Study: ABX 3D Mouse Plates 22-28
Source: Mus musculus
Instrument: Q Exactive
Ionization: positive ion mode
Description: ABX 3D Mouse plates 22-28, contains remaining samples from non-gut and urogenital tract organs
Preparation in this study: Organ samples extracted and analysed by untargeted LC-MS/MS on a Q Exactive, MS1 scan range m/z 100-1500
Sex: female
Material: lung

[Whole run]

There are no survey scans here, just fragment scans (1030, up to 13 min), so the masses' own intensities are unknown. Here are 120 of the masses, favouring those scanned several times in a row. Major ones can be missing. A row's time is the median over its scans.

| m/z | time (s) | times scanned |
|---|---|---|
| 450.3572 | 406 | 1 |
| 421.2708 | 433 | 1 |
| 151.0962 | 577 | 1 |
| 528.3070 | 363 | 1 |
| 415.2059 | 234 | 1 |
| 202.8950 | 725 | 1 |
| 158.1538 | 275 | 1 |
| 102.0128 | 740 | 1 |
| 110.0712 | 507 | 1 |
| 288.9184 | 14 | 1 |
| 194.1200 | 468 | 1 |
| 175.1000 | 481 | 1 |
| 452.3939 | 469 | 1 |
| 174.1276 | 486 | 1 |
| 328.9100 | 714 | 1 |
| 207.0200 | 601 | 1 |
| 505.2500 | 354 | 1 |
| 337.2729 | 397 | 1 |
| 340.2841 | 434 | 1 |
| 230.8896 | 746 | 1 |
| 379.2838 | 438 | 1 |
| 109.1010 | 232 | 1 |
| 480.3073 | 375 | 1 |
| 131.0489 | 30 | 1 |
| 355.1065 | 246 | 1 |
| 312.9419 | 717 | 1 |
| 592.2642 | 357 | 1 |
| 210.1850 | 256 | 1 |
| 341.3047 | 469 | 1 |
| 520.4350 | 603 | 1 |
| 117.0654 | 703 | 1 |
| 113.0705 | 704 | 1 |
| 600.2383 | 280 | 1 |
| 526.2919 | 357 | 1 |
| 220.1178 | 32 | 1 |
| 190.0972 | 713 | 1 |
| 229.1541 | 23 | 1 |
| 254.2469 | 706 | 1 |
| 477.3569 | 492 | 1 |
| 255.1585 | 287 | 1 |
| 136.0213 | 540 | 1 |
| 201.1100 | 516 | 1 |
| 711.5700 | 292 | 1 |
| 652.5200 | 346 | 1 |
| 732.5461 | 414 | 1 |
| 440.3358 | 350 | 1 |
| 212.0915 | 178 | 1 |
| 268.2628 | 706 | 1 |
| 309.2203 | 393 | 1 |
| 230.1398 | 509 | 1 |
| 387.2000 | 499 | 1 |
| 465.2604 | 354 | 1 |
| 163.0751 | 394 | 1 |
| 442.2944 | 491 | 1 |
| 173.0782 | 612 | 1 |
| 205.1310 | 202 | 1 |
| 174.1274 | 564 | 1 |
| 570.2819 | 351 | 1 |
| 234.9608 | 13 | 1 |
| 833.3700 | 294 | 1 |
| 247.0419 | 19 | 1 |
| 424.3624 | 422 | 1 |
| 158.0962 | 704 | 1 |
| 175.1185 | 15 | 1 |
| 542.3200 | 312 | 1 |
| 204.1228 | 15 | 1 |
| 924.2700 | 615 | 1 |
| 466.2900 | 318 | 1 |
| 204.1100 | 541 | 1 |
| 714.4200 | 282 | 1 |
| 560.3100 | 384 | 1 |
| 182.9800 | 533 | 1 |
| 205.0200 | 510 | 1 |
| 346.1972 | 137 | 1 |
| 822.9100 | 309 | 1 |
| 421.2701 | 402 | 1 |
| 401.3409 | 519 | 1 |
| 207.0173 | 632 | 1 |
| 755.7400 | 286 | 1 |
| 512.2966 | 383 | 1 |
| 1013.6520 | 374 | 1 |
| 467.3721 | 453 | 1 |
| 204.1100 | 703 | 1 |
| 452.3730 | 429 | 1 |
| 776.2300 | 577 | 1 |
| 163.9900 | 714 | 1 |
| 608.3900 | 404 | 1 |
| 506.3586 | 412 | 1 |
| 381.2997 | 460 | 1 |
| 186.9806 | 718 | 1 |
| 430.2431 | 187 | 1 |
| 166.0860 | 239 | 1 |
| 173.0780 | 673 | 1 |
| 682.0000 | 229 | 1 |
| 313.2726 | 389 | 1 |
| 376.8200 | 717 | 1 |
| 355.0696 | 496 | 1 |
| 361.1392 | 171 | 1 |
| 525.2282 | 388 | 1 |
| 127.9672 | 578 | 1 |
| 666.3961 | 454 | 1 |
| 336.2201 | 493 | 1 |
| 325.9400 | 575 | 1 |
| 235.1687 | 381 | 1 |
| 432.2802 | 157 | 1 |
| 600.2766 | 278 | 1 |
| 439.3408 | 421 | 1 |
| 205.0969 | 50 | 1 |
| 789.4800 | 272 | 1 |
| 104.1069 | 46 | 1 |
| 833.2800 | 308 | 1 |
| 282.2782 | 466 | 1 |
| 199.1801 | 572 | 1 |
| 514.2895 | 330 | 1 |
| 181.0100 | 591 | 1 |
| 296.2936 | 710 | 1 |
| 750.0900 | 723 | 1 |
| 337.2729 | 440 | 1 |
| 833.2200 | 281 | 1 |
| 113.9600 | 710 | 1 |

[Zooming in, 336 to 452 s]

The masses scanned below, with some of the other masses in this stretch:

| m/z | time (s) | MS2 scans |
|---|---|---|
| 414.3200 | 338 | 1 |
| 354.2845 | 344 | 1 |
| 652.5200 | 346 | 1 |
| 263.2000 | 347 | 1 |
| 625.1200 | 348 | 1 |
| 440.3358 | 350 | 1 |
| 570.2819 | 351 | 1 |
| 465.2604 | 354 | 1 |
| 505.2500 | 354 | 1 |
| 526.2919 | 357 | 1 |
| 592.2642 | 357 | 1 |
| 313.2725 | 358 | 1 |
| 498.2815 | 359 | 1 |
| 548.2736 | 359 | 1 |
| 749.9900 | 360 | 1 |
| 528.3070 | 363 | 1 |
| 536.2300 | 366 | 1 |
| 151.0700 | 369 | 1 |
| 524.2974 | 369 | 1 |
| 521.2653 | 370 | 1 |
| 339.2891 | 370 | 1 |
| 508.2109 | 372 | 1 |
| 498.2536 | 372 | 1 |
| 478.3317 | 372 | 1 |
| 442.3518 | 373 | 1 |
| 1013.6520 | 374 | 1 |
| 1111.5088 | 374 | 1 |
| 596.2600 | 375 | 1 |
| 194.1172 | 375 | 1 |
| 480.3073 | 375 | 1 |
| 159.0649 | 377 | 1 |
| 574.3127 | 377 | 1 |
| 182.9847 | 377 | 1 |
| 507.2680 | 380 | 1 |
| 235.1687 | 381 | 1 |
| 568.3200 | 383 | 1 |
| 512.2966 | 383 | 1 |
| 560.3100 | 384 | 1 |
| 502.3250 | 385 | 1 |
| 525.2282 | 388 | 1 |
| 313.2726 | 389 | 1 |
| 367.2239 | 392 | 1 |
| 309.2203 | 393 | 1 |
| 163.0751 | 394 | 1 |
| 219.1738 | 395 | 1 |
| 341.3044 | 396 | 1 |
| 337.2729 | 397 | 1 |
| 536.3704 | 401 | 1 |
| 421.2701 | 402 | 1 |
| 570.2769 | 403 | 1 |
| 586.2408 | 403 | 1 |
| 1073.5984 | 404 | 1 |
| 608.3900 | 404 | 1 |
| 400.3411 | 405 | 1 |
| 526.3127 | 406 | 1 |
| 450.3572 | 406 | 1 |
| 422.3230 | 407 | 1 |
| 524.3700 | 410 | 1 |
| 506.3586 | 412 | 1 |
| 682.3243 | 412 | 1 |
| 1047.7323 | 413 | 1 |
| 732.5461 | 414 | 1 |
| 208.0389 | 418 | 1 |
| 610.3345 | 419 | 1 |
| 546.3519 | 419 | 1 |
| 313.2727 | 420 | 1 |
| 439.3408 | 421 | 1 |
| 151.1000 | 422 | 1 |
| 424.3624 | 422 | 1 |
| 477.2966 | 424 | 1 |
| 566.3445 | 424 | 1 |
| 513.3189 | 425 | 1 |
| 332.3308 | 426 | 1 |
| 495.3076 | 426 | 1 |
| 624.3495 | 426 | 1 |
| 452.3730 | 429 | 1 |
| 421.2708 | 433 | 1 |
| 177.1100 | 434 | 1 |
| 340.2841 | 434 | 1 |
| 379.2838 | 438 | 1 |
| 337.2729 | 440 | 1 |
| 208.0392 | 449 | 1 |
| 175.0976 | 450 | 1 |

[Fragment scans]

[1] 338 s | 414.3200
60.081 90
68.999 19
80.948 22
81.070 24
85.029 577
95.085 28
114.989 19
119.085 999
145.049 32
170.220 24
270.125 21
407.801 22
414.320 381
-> Level 3: CAR 16:1;O | C23H43NO5 | [M+H]+.
Peaks: 60.081 C3H10N+ | 85.029 C4H5O2+ | 119.085 C9H11+ | 414.320 C23H44NO5+ (precursor)

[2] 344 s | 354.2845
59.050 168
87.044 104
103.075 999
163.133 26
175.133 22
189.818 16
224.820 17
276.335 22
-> C17H40NO6+; most likely C17H36O6 as [M+NH4]+. No structure assigned.
Peaks: 59.050 C3H7O+ | 87.044 C4H7O2+ | 103.075 C5H11O2+
Ranked candidates for C17H36O6 [M+NH4]+: CCCCOCCOCCOCOCCOCCOCCCC, p=42% | something else, p=58%

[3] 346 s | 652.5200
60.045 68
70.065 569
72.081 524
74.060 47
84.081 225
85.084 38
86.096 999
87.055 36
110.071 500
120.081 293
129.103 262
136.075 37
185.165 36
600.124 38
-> Low-mass fragments fit 129.103 C6H13N2O+, 120.081 C8H10N+, 110.071 C5H8N3+, 86.096 C5H12N+, 84.081 C5H10N+, 72.081 C4H10N+, 70.065 C4H8N+, 60.045 C2H6NO+. Often a marker: 120.081 (phenylalanine immonium), 110.071 (histidine immonium), 86.096 (leucine or isoleucine immonium); isomers are possible.

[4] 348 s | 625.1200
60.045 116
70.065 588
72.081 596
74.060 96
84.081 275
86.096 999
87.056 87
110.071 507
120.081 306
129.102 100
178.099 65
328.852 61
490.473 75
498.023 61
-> Low-mass fragments fit 129.102 C6H13N2O+, 120.081 C8H10N+, 110.071 C5H8N3+, 87.056 C3H7N2O+, 86.096 C5H12N+, 84.081 C5H10N+, 74.060 C3H8NO+, 72.081 C4H10N+, 70.065 C4H8N+, 60.045 C2H6NO+. Often a marker: 120.081 (phenylalanine immonium), 110.071 (histidine immonium), 86.096 (leucine or isoleucine immonium); isomers are possible.

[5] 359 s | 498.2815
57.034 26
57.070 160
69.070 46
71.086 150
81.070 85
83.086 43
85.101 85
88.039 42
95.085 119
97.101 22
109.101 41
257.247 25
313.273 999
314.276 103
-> The ion is C22H45NO9P+. Class: Glycerophospholipids.
Peaks: 57.070 C4H9+ | 69.070 C5H9+ | 71.086 C5H11+ | 81.070 C6H9+ | 83.086 C6H11+ | 85.101 C6H13+ | 88.039 C3H6NO2+ | 95.085 C7H11+ | 109.101 C8H13+ | 313.273 C19H37O3+

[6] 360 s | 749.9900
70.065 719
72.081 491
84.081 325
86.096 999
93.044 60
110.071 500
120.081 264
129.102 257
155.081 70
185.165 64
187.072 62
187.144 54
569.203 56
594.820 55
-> Low-mass fragments fit 155.081 C7H11N2O2+, 129.102 C6H13N2O+, 120.081 C8H10N+, 110.071 C5H8N3+, 93.044 C5H5N2+, 86.096 C5H12N+, 84.081 C5H10N+, 72.081 C4H10N+, 70.065 C4H8N+. Often a marker: 120.081 (phenylalanine immonium), 110.071 (histidine immonium), 86.096 (leucine or isoleucine immonium); isomers are possible.

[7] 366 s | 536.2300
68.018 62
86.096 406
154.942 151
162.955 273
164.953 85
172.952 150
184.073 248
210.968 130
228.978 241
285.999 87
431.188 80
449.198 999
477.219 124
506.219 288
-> Neutral losses: CH2O to 506.219. Low-mass fragments fit 86.096 C5H12N+.

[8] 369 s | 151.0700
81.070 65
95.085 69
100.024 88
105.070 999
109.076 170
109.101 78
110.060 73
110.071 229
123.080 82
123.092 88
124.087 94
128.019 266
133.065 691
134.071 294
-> No confident match or formula.

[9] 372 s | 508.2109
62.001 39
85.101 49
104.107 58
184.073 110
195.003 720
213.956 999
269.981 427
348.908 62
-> Low-mass fragments fit 104.107 C5H14NO+. Candidate ion formulas, none certain: C18H35N3NaO12+ 0.20.

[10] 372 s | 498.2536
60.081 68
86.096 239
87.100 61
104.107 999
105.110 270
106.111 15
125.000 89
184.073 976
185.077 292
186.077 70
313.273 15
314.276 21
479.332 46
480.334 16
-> Low-mass fragments fit 104.107 C5H14NO+, 86.096 C5H12N+, 60.081 C3H10N+. Often a marker: 104.107 (choline); isomers are possible.

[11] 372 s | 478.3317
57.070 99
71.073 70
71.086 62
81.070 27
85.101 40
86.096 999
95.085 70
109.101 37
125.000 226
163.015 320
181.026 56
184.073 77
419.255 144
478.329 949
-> Low-mass fragments fit 95.085 C7H11+, 86.096 C5H12N+, 71.086 C5H11+, 57.070 C4H9+.

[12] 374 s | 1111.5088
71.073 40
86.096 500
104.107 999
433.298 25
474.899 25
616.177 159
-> Low-mass fragments fit 104.107 C5H14NO+, 86.096 C5H12N+. Often a marker: 104.107 (choline), 86.096 (leucine or isoleucine immonium); isomers are possible.

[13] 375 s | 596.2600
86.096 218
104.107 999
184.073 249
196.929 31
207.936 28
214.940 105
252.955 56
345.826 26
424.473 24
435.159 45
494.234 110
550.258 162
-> Low-mass fragments fit 104.107 C5H14NO+, 86.096 C5H12N+. Often a marker: 104.107 (choline); isomers are possible.

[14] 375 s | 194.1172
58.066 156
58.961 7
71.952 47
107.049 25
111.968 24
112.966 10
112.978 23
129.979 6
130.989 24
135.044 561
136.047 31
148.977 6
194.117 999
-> C11H16NO2+; most likely C11H16NO2 as [M]+. No structure assigned.
Peaks: 58.066 C3H8N+ | 107.049 C7H7O+ (loss of C4H9NO) | 135.044 C8H7O2+ (loss of C3H9N) | 194.117 C11H16NO2+ (precursor)
Ranked candidates for C11H16NO2 [M]+: (4-carboxyphenyl)methyl-trimethylazanium, C[N+](C)(C)Cc1ccc(C(=O)O)cc1, p=48% | (3-carboxyphenyl)methyl-trimethylazanium, C[N+](C)(C)Cc1cccc(C(=O)O)c1, p=3% | something else, p=49%

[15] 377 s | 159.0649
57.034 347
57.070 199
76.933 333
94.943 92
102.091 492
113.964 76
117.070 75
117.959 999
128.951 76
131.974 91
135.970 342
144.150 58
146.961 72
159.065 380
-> Tentative composition C7H11O4+. This scan alone may not settle the call.

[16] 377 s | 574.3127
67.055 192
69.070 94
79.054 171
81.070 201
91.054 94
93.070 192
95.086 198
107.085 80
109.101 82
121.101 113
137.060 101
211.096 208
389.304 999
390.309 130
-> The ion is C28H49NO9P+.
Peaks: 67.055 C5H7+ | 69.070 C5H9+ | 79.054 C6H7+ | 81.070 C6H9+ | 91.054 C7H7+ | 93.070 C7H9+ | 95.086 C7H11+ | 107.085 C8H11+ | 109.101 C8H13+ | 121.101 C9H13+ | 137.060 C8H9O2+ | 211.096 C11H15O4+ | 389.304 C25H41O3+

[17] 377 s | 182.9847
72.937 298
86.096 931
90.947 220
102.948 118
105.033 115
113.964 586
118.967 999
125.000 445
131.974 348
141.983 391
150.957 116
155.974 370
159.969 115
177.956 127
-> Reads as inorganic or metal-containing ion.

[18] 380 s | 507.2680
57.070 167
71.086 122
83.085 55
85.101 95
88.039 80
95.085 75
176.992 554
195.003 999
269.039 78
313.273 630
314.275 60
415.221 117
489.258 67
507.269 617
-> Lipid LPG 16:0 (C22H45O9P, [M+Na]+); chains and positions are not fixed.
Peaks: 57.070 C4H9+ | 71.086 C5H11+ | 83.085 C6H11+ | 85.101 C6H13+ | 95.085 C7H11+ | 176.992 C3H7NaO5P+ | 195.003 C3H9NaO6P+ | 269.039 C6H15NaO8P+ | 313.273 C19H37O3+ | 415.221 C19H37NaO6P+ (loss of C3H8O3) | 489.258 C22H43NaO8P+ (loss of H2O) | 507.269 C22H45NaO9P+ (precursor)

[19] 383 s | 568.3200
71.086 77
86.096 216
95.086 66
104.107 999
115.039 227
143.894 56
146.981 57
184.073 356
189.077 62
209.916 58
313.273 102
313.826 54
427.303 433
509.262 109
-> Low-mass fragments fit 115.039 C5H7O3+, 104.107 C5H14NO+, 95.086 C7H11+, 86.096 C5H12N+, 71.086 C5H11+. Often a marker: 104.107 (choline); isomers are possible.

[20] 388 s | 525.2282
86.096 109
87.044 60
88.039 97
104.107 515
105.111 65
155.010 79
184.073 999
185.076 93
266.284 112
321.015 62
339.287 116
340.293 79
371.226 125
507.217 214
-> Low-mass fragments fit 104.107 C5H14NO+, 88.039 C3H6NO2+, 87.044 C4H7O2+, 86.096 C5H12N+. Often a marker: 104.107 (choline); isomers are possible.

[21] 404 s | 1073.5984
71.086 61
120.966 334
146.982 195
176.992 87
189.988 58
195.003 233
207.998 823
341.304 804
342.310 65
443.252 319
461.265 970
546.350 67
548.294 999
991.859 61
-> The ion is C48H96N2NaO18P2+. Class: Glycerophospholipids.
Peaks: 71.086 C5H11+ | 146.982 C2H5NaO4P+ | 176.992 C3H7NaO5P+ | 189.988 C3H6NNaO5P+ | 207.998 C3H8NNaO6P+

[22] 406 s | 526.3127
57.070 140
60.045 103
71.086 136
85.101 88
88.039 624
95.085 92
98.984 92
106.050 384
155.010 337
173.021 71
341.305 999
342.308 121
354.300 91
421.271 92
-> A weak lead: LPS 18:0, C24H48NO9P, [M+H]+.
Peaks: 57.070 C4H9+ | 60.045 C2H6NO+ | 71.086 C5H11+ | 85.101 C6H13+ | 88.039 C3H6NO2+ | 95.085 C7H11+ | 98.984 H4O4P+ | 106.050 C3H8NO3+ | 155.010 C3H8O5P+ | 173.021 C3H10O6P+ | 341.305 C21H41O3+ | 354.300 C21H40NO3+ | 421.271 C21H42O6P+

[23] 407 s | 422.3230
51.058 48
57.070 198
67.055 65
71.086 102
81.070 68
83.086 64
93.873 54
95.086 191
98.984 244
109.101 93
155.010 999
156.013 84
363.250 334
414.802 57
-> The ion is C23H45NNaO4+. Class: Fatty Acyls.
Peaks: 57.070 C4H9+ | 67.055 C5H7+ | 71.086 C5H11+ | 81.070 C6H9+ | 83.086 C6H11+ | 95.086 C7H11+ | 109.101 C8H13+ | 363.250 C20H36NaO4+ (loss of C3H9N)

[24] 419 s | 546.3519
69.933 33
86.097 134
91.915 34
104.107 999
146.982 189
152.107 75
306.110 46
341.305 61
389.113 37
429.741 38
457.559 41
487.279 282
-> LPC 18:0, C26H54NO7P, [M+Na]+ (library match). Compound class: lysophosphatidylcholine.
Peaks: 86.097 C5H12N+ | 104.107 C5H14NO+ | 146.982 C2H5NaO4P+ | 341.305 C21H41O3+ | 487.279 C23H45NaO7P+ (loss of C3H9N)

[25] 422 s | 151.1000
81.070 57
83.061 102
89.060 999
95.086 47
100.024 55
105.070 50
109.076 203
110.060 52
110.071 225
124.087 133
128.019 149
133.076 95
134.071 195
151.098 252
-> C7H11N4+; most likely C7H10N4 as [M+H]+. No structure assigned.

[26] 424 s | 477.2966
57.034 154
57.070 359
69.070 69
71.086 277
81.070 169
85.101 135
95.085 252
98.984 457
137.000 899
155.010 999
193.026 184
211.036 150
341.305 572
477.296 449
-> The ion is C26H46KO5+. Another ion of the same compound would help confirm this.
Peaks: 57.034 C3H5O+ | 57.070 C4H9+ | 69.070 C5H9+ | 71.086 C5H11+ | 81.070 C6H9+ | 85.101 C6H13+ | 95.085 C7H11+ | 98.984 C2H4KO2+ | 137.000 C5H6KO2+ | 155.010 C5H8KO3+ | 193.026 C8H10KO3+ | 211.036 C8H12KO4+ | 341.305 C21H41O3+ | 477.296 C26H46KO5+ (precursor)

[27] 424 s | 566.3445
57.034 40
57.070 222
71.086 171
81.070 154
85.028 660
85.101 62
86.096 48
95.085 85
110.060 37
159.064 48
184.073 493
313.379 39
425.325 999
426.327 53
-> The ion is C27H53NO9P+. Class: Glycerophospholipids.
Peaks: 57.070 C4H9+ | 71.086 C5H11+ | 81.070 C6H9+ | 85.028 C4H5O2+ | 85.101 C6H13+ | 86.096 C5H12N+ | 95.085 C7H11+ | 159.064 C7H11O4+ | 184.073 C5H15NO4P+ | 425.325 C25H45O5+

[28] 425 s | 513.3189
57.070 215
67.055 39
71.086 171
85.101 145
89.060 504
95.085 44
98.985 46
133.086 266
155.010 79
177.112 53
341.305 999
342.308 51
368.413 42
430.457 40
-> A weak lead: LPG 18:0, C24H49O9P, [M+H]+.
Peaks: 57.070 C4H9+ | 71.086 C5H11+ | 85.101 C6H13+ | 89.060 C4H9O2+ | 95.085 C7H11+ | 98.985 H4O4P+ | 133.086 C6H13O3+ | 155.010 C3H8O5P+ | 177.112 C8H17O4+ | 341.305 C21H41O3+

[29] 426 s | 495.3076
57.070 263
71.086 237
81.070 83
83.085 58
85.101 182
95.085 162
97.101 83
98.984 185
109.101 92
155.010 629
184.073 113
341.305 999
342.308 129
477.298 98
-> Elutes with scan 28, and the two masses fit one molecule, C24H49O9P, as [M+H]+ there and [M+H-H2O]+ here. That would make the ion C24H48O8P+.
Peaks: 57.070 C4H9+ | 71.086 C5H11+ | 81.070 C6H9+ | 83.085 C6H11+ | 85.101 C6H13+ | 95.085 C7H11+ | 97.101 C7H13+ | 98.984 H4O4P+ | 109.101 C8H13+ | 155.010 C3H8O5P+ | 341.305 C21H41O3+ | 477.298 C24H46O7P+ (loss of H2O)

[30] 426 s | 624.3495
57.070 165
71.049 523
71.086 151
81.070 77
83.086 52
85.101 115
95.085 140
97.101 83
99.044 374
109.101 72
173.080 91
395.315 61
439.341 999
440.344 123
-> The ion is C29H55NO11P+.
Peaks: 57.070 C4H9+ | 71.049 C4H7O+ | 71.086 C5H11+ | 81.070 C6H9+ | 83.086 C6H11+ | 85.101 C6H13+ | 95.085 C7H11+ | 97.101 C7H13+ | 99.044 C5H7O2+ | 109.101 C8H13+ | 173.080 C8H13O4+ | 395.315 C24H43O4+ | 439.341 C26H47O5+

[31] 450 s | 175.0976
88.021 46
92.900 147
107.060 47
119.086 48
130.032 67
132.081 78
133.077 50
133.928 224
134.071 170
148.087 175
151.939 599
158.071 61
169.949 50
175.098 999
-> Tentative composition C9H11N4+. The call may need more than this one scan.

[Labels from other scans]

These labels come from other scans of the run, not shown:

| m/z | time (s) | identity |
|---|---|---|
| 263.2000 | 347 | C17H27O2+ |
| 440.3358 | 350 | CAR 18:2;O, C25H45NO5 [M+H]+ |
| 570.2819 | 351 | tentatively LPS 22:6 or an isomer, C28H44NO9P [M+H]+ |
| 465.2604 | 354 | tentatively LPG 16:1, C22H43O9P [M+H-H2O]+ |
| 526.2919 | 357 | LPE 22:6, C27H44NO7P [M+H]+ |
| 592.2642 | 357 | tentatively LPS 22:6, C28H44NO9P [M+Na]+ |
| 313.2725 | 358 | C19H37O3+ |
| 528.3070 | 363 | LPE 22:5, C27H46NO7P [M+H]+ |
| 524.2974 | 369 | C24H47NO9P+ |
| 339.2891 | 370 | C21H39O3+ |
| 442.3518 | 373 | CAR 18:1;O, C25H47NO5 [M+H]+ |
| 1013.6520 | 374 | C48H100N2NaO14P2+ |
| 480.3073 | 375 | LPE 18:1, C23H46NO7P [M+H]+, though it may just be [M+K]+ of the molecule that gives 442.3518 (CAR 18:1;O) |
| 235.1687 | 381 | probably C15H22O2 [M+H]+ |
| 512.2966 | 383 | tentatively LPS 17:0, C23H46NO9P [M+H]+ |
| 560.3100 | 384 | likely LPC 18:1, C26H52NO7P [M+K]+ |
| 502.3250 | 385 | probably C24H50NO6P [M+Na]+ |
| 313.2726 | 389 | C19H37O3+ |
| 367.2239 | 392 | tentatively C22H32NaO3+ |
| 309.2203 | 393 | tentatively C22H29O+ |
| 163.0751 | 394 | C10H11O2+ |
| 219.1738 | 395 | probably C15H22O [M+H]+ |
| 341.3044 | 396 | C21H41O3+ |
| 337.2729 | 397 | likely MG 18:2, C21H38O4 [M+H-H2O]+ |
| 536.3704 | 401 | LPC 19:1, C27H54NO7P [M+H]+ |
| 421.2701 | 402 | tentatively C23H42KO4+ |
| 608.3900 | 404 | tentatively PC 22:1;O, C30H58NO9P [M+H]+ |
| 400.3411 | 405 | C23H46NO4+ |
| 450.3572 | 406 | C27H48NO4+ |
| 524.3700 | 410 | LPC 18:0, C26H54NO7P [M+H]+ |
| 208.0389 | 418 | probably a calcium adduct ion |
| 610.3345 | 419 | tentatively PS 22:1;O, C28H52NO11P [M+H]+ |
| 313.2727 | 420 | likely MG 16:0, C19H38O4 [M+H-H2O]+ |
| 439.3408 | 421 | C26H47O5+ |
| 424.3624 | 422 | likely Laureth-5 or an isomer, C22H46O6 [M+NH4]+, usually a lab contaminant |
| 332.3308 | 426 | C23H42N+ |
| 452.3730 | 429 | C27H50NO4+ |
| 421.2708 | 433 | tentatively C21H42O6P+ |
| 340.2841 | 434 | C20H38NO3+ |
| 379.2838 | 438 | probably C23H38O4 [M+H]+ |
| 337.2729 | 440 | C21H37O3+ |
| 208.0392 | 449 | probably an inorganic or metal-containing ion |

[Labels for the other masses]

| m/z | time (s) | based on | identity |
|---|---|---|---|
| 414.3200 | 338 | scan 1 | CAR 16:1;O, C23H43NO5 [M+H]+ |
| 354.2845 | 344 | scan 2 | probably C17H36O6 [M+NH4]+ |
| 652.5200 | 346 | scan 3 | unknown |
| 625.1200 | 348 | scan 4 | unknown |
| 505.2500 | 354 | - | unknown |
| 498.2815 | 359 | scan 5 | C22H45NO9P+ |
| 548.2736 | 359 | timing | probably [M+Na]+ of the molecule that gives 526.2919 (LPE 22:6) |
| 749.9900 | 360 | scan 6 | unknown |
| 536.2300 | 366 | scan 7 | unknown |
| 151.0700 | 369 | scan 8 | unknown |
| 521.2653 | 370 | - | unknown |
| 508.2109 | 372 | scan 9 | unknown |
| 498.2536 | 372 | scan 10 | unknown |
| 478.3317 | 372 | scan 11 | unknown |
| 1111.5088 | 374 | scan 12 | unknown |
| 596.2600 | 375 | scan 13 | unknown |
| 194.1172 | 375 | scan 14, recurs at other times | probably C11H16NO2 [M]+ (perhaps background, or a peak's tail) |
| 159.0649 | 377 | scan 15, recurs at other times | tentatively C7H11O4+ (perhaps background, or a peak's tail) |
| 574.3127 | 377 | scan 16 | C28H49NO9P+ |
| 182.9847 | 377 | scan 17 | probably an inorganic or metal-containing ion |
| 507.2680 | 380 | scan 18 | LPG 16:0, C22H45O9P [M+Na]+ |
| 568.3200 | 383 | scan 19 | unknown |
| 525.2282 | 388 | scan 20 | unknown |
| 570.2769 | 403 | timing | probably [M+2Na-H]+ of the molecule that gives 526.3127 (tentatively LPS 18:0) |
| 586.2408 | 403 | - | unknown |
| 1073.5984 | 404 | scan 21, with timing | probably [2M+Na]+ of the molecule that gives 526.3127 (tentatively LPS 18:0) |
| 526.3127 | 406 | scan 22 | tentatively LPS 18:0, C24H48NO9P [M+H]+ |
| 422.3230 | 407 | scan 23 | C23H45NNaO4+ |
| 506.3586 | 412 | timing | probably [M+H-H2O]+ of the molecule that gives 524.3700 (LPC 18:0) |
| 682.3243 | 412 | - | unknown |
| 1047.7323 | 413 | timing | probably [2M+H]+ of the molecule that gives 524.3700 (LPC 18:0) |
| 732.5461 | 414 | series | probably a PEG-type polymer or detergent, in a series 44.026 Da apart in neutral mass |
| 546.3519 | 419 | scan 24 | putatively LPC 18:0, C26H54NO7P [M+Na]+ |
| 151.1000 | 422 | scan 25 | probably C7H10N4 [M+H]+ |
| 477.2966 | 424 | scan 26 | probably C26H46KO5+ |
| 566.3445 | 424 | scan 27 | C27H53NO9P+ |
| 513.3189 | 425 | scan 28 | tentatively LPG 18:0, C24H49O9P [M+H]+ |
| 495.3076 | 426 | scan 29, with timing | probably [M+H-H2O]+ of the molecule that gives 513.3189 (tentatively LPG 18:0) |
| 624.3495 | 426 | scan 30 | C29H55NO11P+ |
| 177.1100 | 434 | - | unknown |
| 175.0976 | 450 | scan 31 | tentatively C9H11N4+ |

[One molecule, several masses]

- At 357 s, 2 masses probably come from one molecule, LPE 22:6 (C27H44NO7P): 526.2919 [M+H]+ and 548.2736 [M+Na]+.
- At 406 s, 3 masses probably come from one molecule, tentatively LPS 18:0 (C24H48NO9P): 526.3127 [M+H]+, 570.2769 [M+2Na-H]+ and 1073.5984 [2M+Na]+.
- At 410 s, 3 masses probably come from one molecule, LPC 18:0 (C26H54NO7P): 524.3700 [M+H]+, 506.3586 [M+H-H2O]+ and 1047.7323 [2M+H]+.
- At 425 s, 2 masses probably come from one molecule, tentatively LPG 18:0 (C24H49O9P): 513.3189 [M+H]+ and 495.3076 [M+H-H2O]+.